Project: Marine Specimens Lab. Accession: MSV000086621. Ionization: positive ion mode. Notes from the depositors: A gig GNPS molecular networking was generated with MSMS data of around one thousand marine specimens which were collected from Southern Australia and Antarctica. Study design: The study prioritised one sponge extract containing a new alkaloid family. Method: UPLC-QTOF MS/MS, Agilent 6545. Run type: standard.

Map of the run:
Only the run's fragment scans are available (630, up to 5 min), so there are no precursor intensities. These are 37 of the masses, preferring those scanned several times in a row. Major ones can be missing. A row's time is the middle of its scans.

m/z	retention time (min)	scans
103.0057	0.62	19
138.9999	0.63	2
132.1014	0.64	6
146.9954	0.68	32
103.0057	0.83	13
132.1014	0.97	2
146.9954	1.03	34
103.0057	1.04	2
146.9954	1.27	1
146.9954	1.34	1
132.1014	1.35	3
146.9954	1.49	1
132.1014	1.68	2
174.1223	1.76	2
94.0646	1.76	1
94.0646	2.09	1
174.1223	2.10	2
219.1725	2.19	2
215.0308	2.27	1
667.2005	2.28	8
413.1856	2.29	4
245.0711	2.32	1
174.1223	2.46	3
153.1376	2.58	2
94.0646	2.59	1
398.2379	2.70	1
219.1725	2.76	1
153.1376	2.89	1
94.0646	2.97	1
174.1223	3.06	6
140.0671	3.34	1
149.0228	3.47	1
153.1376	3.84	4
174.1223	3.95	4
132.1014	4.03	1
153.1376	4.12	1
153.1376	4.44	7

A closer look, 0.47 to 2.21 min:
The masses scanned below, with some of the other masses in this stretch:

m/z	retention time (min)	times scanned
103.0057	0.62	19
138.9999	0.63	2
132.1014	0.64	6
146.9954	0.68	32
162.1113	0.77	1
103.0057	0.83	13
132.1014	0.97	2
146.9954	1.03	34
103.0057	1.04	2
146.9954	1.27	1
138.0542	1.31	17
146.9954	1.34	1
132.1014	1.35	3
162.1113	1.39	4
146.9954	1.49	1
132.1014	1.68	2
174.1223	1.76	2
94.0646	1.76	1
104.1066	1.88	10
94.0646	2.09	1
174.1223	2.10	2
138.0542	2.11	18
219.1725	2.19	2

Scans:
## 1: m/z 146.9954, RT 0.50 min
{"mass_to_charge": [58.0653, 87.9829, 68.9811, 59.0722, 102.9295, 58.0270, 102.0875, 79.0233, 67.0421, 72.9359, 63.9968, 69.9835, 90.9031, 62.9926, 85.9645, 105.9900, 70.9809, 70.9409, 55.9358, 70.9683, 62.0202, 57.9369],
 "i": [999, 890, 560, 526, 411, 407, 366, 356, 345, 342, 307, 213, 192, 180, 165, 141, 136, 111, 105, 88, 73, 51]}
Reads as inorganic or metal-containing ion. This scan alone may not settle the call.

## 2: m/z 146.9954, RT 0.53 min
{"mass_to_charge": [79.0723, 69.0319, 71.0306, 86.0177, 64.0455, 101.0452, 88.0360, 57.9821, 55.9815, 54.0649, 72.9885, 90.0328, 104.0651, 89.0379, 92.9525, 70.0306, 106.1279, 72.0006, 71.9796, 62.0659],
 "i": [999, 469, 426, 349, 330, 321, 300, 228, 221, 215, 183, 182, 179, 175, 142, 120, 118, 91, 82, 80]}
Reads as inorganic or metal-containing ion. This scan alone may not settle the call.

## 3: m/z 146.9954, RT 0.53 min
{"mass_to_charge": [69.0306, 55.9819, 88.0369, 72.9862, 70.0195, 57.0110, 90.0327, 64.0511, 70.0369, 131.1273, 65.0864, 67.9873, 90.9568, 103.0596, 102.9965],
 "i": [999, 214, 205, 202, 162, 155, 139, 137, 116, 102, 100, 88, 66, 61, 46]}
Reads as inorganic or metal-containing ion. This scan alone may not settle the call.

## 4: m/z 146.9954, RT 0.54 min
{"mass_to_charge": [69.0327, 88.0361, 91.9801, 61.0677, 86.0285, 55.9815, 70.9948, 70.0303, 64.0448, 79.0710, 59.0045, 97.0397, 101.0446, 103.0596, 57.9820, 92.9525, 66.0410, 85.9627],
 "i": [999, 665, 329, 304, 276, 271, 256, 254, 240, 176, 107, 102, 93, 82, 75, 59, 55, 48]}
Reads as inorganic or metal-containing ion. This scan alone may not settle the call.

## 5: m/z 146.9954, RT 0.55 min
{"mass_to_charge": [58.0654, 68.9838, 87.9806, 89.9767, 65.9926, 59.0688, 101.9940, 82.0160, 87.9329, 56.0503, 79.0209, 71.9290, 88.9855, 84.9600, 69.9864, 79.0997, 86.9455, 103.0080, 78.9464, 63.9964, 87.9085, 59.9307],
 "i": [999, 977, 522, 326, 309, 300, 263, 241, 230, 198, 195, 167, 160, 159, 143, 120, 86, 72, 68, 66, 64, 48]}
Reads as inorganic or metal-containing ion. This scan alone may not settle the call.

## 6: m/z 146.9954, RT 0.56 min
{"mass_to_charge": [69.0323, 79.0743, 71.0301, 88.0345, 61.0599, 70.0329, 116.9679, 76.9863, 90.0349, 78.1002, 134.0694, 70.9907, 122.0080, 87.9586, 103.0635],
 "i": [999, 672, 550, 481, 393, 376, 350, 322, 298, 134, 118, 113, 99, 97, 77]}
Reads as inorganic or metal-containing ion. This scan alone may not settle the call.

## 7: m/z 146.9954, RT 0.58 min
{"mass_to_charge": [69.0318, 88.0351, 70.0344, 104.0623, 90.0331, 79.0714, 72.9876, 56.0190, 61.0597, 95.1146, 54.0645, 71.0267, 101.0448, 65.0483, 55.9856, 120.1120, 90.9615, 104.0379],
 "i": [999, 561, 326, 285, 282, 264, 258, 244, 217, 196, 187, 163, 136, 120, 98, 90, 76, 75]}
Reads as inorganic or metal-containing ion. This scan alone may not settle the call.

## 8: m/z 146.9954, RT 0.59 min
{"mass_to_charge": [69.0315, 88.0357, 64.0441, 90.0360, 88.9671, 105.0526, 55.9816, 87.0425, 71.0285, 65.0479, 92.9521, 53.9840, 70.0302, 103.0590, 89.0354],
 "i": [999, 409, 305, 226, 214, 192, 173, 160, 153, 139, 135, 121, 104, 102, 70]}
Best ion formula, uncertain: C4H4ClN2O2+. This scan alone may not settle the call. Much of the strong signal is not assigned to this ion.

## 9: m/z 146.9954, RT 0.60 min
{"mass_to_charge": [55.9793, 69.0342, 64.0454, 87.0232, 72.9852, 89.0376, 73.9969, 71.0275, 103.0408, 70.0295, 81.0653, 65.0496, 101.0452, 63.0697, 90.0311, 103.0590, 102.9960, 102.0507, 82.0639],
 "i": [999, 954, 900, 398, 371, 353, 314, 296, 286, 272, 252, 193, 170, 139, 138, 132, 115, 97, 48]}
Best ion formula, uncertain: C4H4ClN2O2+. This scan alone may not settle the call. Much of the strong signal is not assigned to this ion.

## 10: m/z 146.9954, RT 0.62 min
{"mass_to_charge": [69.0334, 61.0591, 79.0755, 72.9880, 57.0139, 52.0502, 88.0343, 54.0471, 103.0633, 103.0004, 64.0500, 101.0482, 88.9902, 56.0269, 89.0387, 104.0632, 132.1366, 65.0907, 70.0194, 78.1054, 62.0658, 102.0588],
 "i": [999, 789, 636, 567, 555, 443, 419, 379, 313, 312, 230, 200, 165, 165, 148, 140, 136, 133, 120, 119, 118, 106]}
Best ion formula, uncertain: C4H4ClN2O2+. This scan alone may not settle the call. Much of the strong signal is not assigned to this ion.

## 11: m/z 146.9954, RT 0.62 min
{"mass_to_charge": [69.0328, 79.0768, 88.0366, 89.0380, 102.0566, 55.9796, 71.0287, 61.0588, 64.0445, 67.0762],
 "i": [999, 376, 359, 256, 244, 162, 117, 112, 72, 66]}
Best ion formula, uncertain: C4H4ClN2O2+. This scan alone may not settle the call. Much of the strong signal is not assigned to this ion.

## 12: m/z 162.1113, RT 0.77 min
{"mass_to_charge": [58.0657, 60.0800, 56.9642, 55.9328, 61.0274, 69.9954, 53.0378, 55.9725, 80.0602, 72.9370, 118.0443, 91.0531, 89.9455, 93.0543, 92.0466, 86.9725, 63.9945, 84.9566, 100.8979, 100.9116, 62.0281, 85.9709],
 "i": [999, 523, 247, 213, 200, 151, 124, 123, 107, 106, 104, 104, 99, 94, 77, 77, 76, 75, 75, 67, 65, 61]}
Best ion formula, uncertain: C7H16NO3+.
Peaks: m/z 93.0543 C3H9O3+ loss of C4H7N | m/z 91.0531 C7H7+ | m/z 61.0274 C2H5O2+ loss of C5H11NO | m/z 60.0800 C3H10N+ loss of C4H6O3 | m/z 58.0657 C3H8N+ loss of C4H8O3 | m/z 53.0378 C4H5+

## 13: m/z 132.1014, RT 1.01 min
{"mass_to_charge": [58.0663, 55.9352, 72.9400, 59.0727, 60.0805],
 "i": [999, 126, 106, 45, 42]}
C6H14NO2+; most likely C6H13NO2 as [M+H]+. No structure assigned. Class: Carboxylic acids and derivatives.
Peaks: m/z 60.0805 C3H10N+ loss of C3H4O2 | m/z 58.0663 C3H8N+ loss of C3H6O2

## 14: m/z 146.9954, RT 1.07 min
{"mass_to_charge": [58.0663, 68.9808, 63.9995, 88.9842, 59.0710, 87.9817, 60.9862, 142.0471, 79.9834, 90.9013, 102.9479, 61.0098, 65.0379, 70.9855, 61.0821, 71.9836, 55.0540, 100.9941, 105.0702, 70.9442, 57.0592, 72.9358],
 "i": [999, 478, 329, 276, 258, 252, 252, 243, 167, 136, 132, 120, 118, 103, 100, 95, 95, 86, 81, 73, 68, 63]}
Reads as inorganic or metal-containing ion. This scan alone may not settle the call.

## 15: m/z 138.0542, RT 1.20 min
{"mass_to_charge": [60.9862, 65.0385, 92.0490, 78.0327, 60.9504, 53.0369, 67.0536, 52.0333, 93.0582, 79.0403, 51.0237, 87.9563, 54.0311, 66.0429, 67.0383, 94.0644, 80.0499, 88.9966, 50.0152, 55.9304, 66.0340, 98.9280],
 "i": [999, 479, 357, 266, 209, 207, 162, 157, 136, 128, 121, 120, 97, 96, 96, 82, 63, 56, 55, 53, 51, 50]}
Ion formula C7H8NO2+; adduct and structure open. Much of the strong signal is not assigned to this ion.

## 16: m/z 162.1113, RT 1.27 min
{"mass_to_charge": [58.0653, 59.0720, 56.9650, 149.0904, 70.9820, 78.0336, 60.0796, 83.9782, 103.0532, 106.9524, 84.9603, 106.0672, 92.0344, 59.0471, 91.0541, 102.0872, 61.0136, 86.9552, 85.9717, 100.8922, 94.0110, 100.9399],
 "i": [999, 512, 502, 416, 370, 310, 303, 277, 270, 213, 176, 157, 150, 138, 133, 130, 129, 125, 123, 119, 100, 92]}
Ion formula C7H16NO3+; adduct and structure open. Much of the strong signal is not assigned to this ion.

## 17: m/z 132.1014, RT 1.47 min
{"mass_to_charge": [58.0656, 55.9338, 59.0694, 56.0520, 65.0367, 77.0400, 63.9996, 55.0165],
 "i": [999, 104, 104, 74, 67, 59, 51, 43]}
Ion formula C6H14NO2+; adduct and structure open. This scan alone may not settle the call.
Peaks: m/z 58.0656 C3H8N+ loss of C3H6O2 | m/z 55.0165 C3H3O+

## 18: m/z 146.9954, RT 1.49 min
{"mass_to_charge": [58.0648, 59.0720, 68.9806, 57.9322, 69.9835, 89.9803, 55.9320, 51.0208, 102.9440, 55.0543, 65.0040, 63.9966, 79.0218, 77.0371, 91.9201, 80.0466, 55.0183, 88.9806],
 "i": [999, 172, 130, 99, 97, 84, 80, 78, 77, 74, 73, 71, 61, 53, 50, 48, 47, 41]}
Not annotated.

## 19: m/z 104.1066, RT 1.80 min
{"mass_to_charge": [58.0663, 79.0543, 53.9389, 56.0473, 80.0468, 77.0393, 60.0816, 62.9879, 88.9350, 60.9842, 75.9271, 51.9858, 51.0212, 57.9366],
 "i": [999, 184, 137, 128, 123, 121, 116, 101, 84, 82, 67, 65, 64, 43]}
Ion formula C5H14NO+; adduct and structure open. This scan alone may not settle the call.
Peaks: m/z 60.0816 C3H10N+ loss of C2H4O | m/z 58.0663 C3H8N+ loss of C2H6O

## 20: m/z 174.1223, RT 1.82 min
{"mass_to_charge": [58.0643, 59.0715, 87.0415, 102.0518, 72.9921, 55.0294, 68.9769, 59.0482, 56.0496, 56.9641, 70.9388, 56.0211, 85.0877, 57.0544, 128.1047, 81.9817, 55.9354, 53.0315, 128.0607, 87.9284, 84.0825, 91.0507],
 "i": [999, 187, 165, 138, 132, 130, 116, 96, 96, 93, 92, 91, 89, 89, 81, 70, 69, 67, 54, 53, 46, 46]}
Best ion formula, uncertain: C7H16N3O2+. This scan alone may not settle the call.
Peaks: m/z 91.0507 C2H7N2O2+ loss of C5H9N | m/z 59.0482 C3H7O+ loss of C4H9N3O | m/z 58.0643 C3H8N+ loss of C4H8N2O2 | m/z 56.0496 C3H6N+ loss of C4H10N2O2 | m/z 55.0294 C2H3N2+ loss of C5H13NO2

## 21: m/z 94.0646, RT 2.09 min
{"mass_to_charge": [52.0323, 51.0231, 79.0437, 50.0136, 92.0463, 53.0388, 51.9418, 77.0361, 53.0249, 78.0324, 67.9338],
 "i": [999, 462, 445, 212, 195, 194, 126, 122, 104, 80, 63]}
Best ion formula, uncertain: C6H8N+. Possibly formed in the source. Much of the strong signal is not assigned to this ion.

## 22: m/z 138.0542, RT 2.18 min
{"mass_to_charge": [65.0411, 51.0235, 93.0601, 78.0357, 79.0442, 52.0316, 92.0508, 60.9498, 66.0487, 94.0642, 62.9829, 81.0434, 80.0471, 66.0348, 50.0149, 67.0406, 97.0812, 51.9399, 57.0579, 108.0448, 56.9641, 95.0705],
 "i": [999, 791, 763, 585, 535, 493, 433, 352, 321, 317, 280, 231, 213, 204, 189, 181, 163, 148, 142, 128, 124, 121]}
Ion formula C7H8NO2+; adduct and structure open. This scan alone may not settle the call. Much of the strong signal is not assigned to this ion.

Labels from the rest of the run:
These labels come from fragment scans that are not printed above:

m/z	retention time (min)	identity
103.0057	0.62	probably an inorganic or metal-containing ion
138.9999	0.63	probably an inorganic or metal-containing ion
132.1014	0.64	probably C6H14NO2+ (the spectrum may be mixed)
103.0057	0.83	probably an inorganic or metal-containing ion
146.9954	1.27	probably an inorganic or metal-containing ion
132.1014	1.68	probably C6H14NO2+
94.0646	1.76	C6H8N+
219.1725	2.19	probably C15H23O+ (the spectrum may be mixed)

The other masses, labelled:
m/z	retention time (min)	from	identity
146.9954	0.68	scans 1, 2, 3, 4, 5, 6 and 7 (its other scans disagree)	probably an inorganic or metal-containing ion
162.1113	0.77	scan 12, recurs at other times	tentatively C7H16NO3+ (perhaps background, or a peak's tail)
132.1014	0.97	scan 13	probably C6H13NO2 [M+H]+
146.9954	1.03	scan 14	probably an inorganic or metal-containing ion
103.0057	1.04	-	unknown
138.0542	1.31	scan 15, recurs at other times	probably C7H8NO2+ (the spectrum may be mixed) (perhaps background, or a peak's tail)
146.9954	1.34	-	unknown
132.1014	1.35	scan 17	probably C6H14NO2+
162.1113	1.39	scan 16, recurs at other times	probably C7H16NO3+ (the spectrum may be mixed) (perhaps background, or a peak's tail)
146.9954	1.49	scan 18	unknown
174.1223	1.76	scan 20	tentatively C7H16N3O2+
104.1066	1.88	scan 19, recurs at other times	probably C5H14NO+ (perhaps background, or a peak's tail)
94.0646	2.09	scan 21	tentatively C6H8N+ (the spectrum may be mixed)
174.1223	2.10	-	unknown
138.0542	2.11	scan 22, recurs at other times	probably C7H8NO2+ (the spectrum may be mixed) (perhaps background, or a peak's tail)